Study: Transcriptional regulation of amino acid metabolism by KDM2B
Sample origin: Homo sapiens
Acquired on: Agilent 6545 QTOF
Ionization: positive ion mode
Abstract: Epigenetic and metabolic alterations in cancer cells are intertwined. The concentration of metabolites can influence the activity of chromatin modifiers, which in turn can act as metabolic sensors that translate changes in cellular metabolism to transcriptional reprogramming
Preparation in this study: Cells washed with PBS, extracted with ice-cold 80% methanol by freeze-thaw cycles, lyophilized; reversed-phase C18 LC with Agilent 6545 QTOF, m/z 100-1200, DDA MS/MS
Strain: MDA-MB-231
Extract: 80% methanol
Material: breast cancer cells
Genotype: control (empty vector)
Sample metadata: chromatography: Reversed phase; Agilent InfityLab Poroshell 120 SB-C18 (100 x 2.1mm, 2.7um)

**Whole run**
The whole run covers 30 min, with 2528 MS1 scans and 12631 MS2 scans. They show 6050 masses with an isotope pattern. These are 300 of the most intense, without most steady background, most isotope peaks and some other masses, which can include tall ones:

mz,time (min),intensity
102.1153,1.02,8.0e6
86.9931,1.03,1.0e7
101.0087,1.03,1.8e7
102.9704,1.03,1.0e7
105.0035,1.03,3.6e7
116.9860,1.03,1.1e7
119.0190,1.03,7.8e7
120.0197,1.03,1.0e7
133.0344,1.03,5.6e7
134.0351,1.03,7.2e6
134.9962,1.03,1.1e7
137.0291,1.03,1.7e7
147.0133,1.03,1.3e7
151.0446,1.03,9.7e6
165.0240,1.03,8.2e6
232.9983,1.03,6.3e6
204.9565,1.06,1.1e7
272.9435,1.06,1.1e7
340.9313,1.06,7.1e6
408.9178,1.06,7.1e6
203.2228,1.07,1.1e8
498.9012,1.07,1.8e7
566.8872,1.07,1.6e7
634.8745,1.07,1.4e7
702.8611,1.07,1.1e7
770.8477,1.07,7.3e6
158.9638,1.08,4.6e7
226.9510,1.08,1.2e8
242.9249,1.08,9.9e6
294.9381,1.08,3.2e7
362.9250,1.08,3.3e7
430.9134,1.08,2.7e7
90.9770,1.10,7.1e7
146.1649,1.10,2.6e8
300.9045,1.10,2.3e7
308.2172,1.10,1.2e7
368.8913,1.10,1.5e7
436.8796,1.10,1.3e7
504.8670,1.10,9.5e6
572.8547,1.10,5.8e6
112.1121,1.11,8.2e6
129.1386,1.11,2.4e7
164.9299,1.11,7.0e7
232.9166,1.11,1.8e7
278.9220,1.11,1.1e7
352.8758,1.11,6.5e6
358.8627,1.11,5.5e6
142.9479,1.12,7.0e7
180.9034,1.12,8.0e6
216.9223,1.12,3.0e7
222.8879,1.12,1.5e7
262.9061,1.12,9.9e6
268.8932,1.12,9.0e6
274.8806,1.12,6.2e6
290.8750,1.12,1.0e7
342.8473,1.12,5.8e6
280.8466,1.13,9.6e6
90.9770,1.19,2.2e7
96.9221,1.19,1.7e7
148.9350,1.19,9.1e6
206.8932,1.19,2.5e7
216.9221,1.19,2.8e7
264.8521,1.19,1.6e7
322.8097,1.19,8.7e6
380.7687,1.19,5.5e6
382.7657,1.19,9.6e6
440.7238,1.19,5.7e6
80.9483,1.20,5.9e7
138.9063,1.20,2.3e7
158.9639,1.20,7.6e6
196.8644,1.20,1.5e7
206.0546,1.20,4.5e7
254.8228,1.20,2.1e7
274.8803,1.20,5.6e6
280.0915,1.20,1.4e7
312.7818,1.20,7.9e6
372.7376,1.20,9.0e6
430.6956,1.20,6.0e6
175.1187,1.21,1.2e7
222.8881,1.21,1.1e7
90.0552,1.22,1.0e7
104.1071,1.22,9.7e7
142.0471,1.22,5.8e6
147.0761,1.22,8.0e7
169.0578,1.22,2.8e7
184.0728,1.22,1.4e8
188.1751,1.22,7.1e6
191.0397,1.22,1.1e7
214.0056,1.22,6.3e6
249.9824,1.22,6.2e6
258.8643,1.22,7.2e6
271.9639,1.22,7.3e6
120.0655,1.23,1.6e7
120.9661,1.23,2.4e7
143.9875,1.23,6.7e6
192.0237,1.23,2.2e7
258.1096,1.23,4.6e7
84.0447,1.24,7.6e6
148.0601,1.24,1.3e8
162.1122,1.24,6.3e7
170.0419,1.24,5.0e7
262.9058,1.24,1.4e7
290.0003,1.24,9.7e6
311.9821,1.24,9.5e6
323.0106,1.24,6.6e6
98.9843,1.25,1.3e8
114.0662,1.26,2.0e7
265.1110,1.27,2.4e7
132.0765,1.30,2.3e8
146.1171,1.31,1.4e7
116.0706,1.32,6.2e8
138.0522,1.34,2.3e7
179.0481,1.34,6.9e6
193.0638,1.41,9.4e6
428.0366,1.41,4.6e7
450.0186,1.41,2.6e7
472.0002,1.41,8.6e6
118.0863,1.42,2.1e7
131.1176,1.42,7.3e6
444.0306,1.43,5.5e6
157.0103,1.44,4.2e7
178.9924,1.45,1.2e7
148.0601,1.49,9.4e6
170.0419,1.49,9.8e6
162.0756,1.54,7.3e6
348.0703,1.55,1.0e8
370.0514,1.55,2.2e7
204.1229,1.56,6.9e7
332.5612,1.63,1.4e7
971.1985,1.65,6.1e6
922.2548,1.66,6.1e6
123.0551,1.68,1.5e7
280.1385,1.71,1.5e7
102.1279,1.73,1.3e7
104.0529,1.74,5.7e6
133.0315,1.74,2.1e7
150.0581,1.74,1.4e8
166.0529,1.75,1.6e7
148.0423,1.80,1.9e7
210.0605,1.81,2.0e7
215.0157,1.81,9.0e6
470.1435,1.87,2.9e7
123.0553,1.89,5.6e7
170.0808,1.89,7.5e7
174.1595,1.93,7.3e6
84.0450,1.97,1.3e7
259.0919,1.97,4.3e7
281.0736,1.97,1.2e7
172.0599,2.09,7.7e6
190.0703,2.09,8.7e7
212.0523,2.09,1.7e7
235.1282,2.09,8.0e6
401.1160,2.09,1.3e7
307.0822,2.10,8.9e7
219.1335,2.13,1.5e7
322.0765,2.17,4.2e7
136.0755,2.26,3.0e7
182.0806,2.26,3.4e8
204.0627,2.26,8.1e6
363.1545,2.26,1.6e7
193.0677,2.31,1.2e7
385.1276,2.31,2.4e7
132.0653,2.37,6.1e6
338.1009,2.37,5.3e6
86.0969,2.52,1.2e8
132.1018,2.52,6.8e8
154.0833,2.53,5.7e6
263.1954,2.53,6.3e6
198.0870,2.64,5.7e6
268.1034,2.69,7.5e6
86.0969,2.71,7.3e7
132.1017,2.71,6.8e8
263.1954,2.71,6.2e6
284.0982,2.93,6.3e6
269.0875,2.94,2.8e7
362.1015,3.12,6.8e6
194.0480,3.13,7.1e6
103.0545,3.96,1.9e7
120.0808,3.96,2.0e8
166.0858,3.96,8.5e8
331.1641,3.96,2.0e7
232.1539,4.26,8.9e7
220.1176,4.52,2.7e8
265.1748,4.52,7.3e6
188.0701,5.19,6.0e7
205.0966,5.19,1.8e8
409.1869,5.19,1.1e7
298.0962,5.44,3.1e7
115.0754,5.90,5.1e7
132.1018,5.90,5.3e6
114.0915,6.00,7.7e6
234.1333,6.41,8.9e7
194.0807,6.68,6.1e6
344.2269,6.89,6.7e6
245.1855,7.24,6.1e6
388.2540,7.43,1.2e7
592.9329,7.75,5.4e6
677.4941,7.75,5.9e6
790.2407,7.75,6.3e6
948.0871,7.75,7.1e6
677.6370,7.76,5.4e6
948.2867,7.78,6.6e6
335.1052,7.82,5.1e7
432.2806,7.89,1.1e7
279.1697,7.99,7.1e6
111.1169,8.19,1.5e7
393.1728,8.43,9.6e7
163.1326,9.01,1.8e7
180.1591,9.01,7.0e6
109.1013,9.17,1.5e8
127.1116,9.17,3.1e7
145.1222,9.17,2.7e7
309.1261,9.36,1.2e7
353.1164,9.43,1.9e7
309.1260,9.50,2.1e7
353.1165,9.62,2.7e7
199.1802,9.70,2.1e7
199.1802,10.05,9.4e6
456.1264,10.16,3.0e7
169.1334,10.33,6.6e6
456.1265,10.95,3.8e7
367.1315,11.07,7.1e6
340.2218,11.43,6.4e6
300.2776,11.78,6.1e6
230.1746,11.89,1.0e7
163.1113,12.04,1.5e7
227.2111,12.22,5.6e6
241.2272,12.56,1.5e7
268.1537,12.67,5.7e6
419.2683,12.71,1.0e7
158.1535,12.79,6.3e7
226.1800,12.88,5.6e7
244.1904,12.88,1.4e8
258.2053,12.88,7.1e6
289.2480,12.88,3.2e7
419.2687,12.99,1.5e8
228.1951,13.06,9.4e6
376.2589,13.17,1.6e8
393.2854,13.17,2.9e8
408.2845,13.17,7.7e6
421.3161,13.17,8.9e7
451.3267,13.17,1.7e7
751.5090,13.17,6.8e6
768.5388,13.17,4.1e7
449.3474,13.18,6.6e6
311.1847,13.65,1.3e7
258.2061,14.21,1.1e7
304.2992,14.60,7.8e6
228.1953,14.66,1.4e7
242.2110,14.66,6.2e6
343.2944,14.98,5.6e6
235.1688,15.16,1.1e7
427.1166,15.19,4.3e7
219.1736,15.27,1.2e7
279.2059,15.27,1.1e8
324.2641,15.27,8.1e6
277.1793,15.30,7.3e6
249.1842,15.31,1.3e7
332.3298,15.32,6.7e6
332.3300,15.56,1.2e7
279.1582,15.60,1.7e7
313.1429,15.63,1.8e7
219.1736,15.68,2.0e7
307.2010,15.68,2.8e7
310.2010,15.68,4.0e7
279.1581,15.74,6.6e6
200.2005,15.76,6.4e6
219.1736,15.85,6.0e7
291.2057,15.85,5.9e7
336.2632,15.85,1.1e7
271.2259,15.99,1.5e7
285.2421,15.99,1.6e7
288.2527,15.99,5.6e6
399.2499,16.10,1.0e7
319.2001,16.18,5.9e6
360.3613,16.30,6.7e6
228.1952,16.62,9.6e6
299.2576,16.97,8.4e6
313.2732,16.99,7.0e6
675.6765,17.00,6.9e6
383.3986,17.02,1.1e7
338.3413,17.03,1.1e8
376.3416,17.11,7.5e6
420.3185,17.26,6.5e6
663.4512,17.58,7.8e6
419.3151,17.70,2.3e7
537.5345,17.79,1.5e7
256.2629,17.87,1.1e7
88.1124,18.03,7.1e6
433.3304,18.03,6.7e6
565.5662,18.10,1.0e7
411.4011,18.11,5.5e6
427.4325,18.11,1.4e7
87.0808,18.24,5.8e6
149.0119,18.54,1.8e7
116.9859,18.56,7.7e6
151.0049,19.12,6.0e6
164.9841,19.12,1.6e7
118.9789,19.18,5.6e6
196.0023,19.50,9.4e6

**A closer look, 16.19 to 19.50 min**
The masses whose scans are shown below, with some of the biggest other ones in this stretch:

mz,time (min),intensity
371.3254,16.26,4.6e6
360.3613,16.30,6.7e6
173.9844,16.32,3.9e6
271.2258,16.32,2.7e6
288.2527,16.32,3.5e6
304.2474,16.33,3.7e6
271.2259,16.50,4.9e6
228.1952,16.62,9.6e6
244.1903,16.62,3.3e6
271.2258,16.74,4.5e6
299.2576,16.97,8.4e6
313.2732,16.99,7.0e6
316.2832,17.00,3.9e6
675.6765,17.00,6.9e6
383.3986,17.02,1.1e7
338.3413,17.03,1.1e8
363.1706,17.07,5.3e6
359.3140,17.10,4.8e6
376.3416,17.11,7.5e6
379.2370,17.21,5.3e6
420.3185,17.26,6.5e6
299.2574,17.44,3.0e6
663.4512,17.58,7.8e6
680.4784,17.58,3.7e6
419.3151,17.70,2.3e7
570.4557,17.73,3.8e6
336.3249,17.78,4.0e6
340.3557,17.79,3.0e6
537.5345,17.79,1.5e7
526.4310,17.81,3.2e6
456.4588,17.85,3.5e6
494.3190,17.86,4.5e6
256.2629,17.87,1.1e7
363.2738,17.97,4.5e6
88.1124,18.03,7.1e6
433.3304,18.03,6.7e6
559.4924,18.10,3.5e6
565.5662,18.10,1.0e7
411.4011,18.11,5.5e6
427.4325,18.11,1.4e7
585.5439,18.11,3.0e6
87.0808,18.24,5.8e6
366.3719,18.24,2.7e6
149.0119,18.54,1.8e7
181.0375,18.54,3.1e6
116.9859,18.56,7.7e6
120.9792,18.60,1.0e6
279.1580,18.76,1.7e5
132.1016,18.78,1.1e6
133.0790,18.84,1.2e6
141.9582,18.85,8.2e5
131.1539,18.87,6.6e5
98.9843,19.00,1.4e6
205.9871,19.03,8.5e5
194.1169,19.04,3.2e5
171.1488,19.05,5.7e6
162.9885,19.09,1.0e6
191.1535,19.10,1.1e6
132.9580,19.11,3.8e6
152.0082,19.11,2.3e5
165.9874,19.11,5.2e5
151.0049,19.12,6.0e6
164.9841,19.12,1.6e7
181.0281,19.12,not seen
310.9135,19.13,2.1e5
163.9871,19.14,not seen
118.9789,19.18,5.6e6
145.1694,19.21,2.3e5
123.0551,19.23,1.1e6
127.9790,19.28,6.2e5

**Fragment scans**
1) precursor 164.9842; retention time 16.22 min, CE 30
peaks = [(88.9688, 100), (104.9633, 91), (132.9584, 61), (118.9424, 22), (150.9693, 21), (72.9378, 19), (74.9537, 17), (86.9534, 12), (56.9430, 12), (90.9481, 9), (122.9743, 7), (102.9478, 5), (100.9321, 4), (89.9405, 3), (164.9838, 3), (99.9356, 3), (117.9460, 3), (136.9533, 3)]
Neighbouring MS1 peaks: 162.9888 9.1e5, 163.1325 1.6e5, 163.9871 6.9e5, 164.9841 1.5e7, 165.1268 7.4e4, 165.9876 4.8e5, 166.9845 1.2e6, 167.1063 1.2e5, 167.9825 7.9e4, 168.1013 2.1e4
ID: Reads as inorganic or metal-containing ion.

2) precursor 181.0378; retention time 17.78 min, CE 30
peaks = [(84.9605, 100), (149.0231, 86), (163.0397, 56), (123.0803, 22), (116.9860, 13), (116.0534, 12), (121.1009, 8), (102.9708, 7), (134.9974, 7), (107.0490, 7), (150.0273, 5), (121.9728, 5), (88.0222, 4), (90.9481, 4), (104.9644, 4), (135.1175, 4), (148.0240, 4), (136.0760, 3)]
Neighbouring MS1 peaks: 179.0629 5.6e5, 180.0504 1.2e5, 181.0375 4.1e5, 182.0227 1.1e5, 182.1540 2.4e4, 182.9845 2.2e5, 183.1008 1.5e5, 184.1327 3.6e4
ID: Reads as metal adduct ion.

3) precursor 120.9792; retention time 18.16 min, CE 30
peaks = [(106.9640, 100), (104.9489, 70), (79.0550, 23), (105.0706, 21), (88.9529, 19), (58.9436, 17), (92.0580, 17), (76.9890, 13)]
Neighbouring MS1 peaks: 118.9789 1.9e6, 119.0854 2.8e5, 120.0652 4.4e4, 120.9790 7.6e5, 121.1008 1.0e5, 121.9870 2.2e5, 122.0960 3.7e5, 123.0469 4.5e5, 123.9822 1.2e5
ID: Reads as inorganic or metal-containing ion.

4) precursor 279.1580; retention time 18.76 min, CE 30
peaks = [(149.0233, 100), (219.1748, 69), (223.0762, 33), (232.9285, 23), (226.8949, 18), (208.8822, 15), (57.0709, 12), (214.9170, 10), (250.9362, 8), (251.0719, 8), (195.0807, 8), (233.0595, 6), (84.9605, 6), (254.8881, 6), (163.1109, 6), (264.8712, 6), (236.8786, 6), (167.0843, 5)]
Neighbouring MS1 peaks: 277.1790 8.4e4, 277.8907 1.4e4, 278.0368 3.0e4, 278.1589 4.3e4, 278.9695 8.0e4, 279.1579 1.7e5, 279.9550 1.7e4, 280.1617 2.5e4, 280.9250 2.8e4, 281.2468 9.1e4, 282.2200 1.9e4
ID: The ion is C16H23O4+. Likely class: Benzene and substituted derivatives.
Ranked candidates for C16H22O4 [M+H]+:
  Dibutyl phthalate, CCCCOC(=O)c1ccccc1C(=O)OCCCC (0.29)
  Diisobutyl phthalate, CC(C)COC(=O)c1ccccc1C(=O)OCC(C)C (0.07)
  Octyl hydrogen phthalate, CCCCCCCCOC(=O)c1ccccc1C(=O)O (0.05)
  other (0.59)
Assigned peaks:
  57.0709 C4H9+
  149.0233 C8H5O3+
  195.0807 C14H11O+

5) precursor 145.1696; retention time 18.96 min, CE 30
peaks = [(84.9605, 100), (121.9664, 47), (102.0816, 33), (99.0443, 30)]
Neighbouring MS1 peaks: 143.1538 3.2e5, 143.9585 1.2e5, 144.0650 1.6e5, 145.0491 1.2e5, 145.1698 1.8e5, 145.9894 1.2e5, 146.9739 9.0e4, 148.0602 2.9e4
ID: Tentative composition C8H21N2+. Much of the strong signal is not assigned to this ion.

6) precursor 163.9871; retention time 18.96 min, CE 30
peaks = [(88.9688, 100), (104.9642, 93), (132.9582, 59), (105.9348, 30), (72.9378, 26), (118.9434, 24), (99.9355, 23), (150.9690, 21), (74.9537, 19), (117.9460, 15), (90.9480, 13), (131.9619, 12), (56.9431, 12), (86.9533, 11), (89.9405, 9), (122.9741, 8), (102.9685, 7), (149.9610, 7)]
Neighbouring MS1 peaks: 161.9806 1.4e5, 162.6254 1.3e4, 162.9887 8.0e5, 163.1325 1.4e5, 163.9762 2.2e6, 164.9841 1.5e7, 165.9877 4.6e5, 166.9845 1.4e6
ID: Reads as inorganic or metal-containing ion.

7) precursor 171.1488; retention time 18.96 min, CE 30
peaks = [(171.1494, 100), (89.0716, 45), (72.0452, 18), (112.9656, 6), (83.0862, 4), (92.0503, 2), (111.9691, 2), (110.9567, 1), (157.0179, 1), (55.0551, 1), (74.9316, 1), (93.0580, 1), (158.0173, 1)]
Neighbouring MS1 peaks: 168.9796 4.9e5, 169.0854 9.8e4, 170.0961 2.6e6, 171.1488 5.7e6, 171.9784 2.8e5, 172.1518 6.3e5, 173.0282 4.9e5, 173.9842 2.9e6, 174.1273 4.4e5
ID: [M+H]+ of C9H18N2O; best candidate, uncertain: 3-Cyclohexyl-1,1-dimethylurea, CN(C)C(=O)NC1CCCCC1.
Ranked candidates for C9H18N2O [M+H]+:
  3-Cyclohexyl-1,1-dimethylurea, CN(C)C(=O)NC1CCCCC1 (0.65)
  other (0.35)
Assigned peaks:
  72.0452 C3H6NO+ loss of C6H13N
  83.0862 C6H11+ loss of C3H8N2O
  89.0716 C3H9N2O+ loss of C6H10
  171.1494 precursor

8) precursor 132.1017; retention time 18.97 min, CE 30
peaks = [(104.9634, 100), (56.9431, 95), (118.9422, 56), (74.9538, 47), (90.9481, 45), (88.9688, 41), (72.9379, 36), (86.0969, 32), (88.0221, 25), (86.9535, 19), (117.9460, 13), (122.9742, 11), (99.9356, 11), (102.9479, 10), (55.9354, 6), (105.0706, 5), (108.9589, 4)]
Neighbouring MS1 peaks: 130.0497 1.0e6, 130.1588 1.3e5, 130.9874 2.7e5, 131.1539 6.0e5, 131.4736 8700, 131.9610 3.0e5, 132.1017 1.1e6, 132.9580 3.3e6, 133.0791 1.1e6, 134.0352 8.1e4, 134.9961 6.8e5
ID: The ion is C6H14NO2+. Much of the strong signal is not assigned to this ion.

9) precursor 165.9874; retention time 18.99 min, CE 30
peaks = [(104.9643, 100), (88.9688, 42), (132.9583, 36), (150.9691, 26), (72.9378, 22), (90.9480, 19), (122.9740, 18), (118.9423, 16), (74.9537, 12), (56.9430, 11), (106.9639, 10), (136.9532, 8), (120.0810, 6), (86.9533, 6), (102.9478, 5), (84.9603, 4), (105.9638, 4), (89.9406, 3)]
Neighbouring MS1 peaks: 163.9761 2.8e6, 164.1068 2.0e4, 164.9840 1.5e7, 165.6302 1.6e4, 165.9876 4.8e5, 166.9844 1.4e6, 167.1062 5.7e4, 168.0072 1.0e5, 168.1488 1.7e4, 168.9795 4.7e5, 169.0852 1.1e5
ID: Reads as inorganic or metal-containing ion.

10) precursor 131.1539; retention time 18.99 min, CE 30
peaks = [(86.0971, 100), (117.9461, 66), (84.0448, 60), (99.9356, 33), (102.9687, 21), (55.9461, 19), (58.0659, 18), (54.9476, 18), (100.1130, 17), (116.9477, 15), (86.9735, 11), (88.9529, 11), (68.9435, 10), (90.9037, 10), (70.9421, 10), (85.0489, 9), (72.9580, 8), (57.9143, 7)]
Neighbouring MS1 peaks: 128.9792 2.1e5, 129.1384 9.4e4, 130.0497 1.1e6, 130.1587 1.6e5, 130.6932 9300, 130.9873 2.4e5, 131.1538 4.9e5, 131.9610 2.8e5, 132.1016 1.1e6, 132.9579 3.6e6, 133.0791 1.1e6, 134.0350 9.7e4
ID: Likely formula C7H18N2 ([M+H]+, ion C7H19N2+). Much of the strong signal is not assigned to this ion.

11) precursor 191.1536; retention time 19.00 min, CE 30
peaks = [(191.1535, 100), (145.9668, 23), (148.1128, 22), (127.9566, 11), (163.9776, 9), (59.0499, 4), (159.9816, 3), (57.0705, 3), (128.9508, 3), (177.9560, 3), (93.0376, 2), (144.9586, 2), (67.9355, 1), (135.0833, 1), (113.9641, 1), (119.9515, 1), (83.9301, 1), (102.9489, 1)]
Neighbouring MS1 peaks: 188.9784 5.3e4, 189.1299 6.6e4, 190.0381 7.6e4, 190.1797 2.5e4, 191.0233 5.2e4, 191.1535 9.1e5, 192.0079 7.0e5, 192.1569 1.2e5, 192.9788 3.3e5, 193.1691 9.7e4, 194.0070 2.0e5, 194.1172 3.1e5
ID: Small ions: 148.1128 C10H14N+, 57.0705 C4H9+. Formula: undetermined. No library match.

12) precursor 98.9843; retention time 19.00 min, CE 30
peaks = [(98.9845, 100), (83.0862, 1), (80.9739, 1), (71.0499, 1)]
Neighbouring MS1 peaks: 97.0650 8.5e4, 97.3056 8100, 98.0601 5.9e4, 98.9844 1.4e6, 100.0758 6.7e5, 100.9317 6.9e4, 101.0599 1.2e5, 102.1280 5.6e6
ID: The ion is C2H4KO2+. Possibly formed in the source.

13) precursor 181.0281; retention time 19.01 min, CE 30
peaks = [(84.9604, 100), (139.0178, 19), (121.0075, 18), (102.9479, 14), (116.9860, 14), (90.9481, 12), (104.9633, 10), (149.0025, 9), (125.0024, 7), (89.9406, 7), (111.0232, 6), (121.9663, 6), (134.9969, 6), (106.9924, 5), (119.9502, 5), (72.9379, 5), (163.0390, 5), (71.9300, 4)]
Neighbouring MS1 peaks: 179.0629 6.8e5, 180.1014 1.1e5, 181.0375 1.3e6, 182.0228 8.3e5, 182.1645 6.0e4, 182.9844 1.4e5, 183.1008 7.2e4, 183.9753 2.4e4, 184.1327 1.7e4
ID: Reads as inorganic or metal-containing ion.

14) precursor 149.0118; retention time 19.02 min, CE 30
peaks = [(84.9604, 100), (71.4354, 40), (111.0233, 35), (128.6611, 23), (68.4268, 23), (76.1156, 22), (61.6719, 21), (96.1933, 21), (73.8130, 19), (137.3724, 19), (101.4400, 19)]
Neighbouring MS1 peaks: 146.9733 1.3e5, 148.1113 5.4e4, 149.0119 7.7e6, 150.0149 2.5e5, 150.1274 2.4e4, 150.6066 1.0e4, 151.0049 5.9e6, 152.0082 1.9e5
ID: Reads as inorganic or metal-containing ion. A better scan would help confirm this.

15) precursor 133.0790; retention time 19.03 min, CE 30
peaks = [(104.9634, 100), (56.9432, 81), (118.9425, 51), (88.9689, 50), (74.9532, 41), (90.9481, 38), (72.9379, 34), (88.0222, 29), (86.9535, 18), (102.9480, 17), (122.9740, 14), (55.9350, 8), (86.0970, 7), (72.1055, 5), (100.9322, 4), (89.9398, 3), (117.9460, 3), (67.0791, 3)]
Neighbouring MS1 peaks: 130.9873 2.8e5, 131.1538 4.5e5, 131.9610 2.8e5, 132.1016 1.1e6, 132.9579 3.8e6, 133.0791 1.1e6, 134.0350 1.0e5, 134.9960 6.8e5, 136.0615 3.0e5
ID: Reads as inorganic or metal-containing ion. The spectrum may be mixed.

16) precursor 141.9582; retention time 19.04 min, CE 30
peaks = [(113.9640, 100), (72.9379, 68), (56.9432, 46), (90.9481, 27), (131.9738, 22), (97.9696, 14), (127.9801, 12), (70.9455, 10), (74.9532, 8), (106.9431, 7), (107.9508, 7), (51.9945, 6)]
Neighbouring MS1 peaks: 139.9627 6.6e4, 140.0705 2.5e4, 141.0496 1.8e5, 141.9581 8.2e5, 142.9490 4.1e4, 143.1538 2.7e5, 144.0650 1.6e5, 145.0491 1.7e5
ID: Reads as inorganic or metal-containing ion.

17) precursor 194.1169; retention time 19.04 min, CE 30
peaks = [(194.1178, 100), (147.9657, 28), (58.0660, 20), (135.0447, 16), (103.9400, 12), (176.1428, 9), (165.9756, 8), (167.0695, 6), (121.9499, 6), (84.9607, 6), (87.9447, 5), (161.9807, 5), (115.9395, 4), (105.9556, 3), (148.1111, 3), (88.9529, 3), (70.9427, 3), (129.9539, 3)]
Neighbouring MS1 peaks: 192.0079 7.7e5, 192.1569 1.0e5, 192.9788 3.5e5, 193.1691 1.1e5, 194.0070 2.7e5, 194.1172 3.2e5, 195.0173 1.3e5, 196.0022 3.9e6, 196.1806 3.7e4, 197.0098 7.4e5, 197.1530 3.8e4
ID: Likely formula C11H15NO2 ([M+H]+, ion C11H16NO2+).

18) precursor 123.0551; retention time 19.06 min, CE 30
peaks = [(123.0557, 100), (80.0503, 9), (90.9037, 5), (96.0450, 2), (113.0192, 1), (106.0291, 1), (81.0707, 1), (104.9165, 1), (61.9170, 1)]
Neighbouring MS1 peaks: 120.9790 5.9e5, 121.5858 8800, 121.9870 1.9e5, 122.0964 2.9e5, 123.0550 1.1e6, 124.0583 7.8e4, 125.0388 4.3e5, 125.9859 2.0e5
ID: [M+H]+ of C6H6N2O; a weak lead is Nicotinamide, NC(=O)c1cccnc1 or something close to it. Likely class: Pyridines and derivatives. A better scan would help confirm this.
Ranked candidates for C6H6N2O [M+H]+:
  Nicotinamide, NC(=O)c1cccnc1 (0.43)
  Isonicotinamide, NC(=O)c1ccncc1 (0.21)
  other (0.36)
Assigned peaks:
  80.0503 C5H6N+ loss of HNCO
  96.0450 C5H6NO+ loss of HCN
  106.0291 C6H4NO+ loss of NH3
  123.0557 precursor

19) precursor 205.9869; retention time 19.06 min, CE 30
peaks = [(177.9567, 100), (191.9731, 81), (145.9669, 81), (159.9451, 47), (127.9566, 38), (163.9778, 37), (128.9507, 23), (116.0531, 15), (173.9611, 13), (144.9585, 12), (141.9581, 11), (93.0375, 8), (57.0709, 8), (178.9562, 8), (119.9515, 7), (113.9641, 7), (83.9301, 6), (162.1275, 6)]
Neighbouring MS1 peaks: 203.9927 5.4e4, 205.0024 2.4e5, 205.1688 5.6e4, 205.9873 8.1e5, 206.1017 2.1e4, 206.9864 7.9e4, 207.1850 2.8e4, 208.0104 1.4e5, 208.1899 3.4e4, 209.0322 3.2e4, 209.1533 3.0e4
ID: Reads as inorganic or metal-containing ion.

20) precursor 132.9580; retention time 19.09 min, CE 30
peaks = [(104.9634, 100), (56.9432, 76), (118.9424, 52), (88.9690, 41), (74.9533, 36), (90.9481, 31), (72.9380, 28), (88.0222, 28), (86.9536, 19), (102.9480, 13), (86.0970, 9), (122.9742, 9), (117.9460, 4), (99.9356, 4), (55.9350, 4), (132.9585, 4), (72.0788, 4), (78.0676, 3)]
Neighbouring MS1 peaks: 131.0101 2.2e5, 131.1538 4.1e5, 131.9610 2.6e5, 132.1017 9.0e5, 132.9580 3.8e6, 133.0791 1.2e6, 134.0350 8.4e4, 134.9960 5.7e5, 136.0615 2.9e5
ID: Reads as inorganic or metal-containing ion.

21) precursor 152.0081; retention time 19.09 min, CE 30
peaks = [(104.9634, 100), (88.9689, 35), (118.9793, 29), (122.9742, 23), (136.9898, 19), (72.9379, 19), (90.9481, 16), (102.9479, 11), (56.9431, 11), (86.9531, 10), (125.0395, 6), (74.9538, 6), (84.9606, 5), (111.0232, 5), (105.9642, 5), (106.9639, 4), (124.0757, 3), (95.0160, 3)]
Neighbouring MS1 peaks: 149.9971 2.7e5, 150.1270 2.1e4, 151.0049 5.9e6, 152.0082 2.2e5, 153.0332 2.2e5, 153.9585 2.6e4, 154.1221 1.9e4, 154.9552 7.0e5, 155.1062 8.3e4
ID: Reads as inorganic or metal-containing ion.

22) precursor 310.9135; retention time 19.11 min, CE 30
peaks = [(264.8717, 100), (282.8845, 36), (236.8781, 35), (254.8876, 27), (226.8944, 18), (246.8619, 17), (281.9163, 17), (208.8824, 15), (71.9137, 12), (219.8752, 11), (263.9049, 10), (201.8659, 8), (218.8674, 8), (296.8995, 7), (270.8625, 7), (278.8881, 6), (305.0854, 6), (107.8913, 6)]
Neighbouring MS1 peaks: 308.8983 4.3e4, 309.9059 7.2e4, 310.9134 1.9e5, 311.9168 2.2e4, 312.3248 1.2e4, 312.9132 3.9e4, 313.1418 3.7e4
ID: Reads as inorganic or metal-containing ion.

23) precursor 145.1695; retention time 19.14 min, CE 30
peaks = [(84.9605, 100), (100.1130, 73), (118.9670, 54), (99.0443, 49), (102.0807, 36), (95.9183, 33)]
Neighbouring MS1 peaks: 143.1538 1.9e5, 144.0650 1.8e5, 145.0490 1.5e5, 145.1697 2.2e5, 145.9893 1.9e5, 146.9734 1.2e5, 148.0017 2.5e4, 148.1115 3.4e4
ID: Likely formula C8H20N2 ([M+H]+, ion C8H21N2+). Much of the strong signal is not assigned to this ion.

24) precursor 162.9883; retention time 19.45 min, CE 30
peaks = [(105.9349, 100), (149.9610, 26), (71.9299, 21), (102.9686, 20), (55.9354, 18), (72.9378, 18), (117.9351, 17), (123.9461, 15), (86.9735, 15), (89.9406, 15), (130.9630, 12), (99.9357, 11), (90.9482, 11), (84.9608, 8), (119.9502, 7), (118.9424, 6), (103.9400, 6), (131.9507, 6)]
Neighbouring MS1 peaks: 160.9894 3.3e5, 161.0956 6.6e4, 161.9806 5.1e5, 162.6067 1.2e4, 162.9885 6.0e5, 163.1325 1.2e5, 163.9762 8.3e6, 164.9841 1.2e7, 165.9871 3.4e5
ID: Reads as inorganic or metal-containing ion.

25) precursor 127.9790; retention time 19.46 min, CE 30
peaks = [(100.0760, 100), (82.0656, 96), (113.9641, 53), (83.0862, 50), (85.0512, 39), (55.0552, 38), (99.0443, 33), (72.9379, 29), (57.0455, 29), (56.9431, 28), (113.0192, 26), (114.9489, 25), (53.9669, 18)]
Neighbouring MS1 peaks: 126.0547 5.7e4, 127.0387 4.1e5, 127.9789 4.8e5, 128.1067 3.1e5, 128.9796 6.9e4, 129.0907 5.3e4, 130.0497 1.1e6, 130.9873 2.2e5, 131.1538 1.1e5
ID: Likely iron adduct ion: FeC3H6NO+. A better scan would help confirm this.

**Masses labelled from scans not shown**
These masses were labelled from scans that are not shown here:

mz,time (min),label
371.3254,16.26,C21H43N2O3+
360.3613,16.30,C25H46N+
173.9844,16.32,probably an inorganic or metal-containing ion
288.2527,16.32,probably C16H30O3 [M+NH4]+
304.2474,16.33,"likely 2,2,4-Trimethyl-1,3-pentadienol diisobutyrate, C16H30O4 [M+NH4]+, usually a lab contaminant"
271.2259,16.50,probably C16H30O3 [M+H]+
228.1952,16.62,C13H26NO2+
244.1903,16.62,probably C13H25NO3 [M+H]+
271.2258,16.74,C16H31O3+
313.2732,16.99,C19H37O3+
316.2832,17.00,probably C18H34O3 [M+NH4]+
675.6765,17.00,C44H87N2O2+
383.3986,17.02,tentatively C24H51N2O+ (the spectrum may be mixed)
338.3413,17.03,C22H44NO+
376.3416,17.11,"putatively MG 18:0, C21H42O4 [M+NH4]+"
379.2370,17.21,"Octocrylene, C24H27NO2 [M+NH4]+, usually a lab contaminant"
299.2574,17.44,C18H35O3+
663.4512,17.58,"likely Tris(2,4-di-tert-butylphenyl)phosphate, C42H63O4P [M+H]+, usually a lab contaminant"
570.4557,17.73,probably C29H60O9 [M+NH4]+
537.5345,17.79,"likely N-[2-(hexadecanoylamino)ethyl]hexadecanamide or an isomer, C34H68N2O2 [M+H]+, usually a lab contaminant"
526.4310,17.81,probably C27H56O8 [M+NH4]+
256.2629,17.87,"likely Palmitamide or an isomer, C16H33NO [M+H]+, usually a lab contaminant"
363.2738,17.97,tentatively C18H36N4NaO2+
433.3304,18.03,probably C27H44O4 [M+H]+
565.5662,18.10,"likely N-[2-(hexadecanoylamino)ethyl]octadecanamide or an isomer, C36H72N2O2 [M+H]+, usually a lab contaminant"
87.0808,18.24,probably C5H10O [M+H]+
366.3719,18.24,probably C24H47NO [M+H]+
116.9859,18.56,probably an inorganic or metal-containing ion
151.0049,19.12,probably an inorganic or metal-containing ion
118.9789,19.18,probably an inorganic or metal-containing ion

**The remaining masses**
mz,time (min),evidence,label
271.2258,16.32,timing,probably [M+H]+ of the molecule that gives 288.2527 (C16H30O3)
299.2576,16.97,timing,probably [M+H]+ of the molecule that gives 316.2832 (C18H34O3)
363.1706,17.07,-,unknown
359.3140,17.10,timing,probably [M+H]+ of the molecule that gives 376.3416 (putatively MG 18:0)
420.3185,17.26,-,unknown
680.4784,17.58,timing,"probably [M+NH4]+ of the molecule that gives 663.4512 (likely Tris(2,4-di-tert-butylphenyl)phosphate), usually a lab contaminant"
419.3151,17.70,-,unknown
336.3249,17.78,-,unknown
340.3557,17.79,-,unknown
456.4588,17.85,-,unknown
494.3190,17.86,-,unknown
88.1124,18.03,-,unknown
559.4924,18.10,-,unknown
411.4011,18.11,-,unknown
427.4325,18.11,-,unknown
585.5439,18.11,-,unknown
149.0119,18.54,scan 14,probably an inorganic or metal-containing ion
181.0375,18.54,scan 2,probably a metal adduct ion
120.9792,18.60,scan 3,probably an inorganic or metal-containing ion
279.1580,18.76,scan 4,C16H23O4+
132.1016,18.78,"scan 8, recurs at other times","probably C6H14NO2+ (the spectrum may be mixed) (perhaps background, or a peak's tail)"
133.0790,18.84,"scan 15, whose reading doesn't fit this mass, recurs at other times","unknown (perhaps background, or a peak's tail)"
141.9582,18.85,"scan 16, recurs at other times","probably an inorganic or metal-containing ion (perhaps background, or a peak's tail)"
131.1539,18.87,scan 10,probably C7H18N2 [M+H]+ (the spectrum may be mixed)
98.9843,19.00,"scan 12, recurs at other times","probably C2H4KO2+ (perhaps background, or a peak's tail)"
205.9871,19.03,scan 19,probably an inorganic or metal-containing ion
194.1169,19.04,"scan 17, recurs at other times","probably C11H15NO2 [M+H]+ (perhaps background, or a peak's tail)"
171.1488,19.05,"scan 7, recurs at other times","tentatively 3-Cyclohexyl-1,1-dimethylurea, C9H18N2O [M+H]+ (perhaps background, or a peak's tail)"
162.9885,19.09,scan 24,probably an inorganic or metal-containing ion
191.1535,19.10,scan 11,unknown
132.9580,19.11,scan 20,probably an inorganic or metal-containing ion
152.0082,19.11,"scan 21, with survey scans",probably an isotope peak of 151.0049
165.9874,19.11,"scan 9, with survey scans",probably an isotope peak of 164.9841
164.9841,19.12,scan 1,probably an inorganic or metal-containing ion
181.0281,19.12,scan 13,"probably an inorganic or metal-containing ion (not in the survey scan, so doubtful)"
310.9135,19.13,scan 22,probably an inorganic or metal-containing ion
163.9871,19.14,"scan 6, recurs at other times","probably an inorganic or metal-containing ion (not in the survey scan, so doubtful) (perhaps background, or a peak's tail)"
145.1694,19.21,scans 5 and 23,probably C8H20N2 [M+H]+ (the spectrum may be mixed)
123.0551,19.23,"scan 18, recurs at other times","tentatively Nicotinamide or an isomer, C6H6N2O [M+H]+ (perhaps background, or a peak's tail)"
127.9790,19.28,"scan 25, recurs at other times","probably an iron adduct ion (perhaps background, or a peak's tail)"

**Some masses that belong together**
- At 16.32 min, 2 masses probably come from one molecule, C16H30O3: 288.2527 [M+NH4]+ and 271.2258 [M+H]+.
- At 17.00 min, 2 masses probably come from one molecule, C18H34O3: 316.2832 [M+NH4]+ and 299.2576 [M+H]+.
- At 17.11 min, 2 masses probably come from one molecule, putatively MG 18:0 (C21H42O4): 376.3416 [M+NH4]+ and 359.3140 [M+H]+.
- At 17.58 min, 2 masses probably come from one molecule, likely Tris(2,4-di-tert-butylphenyl)phosphate (C42H63O4P), usually a lab contaminant: 663.4512 [M+H]+ and 680.4784 [M+NH4]+.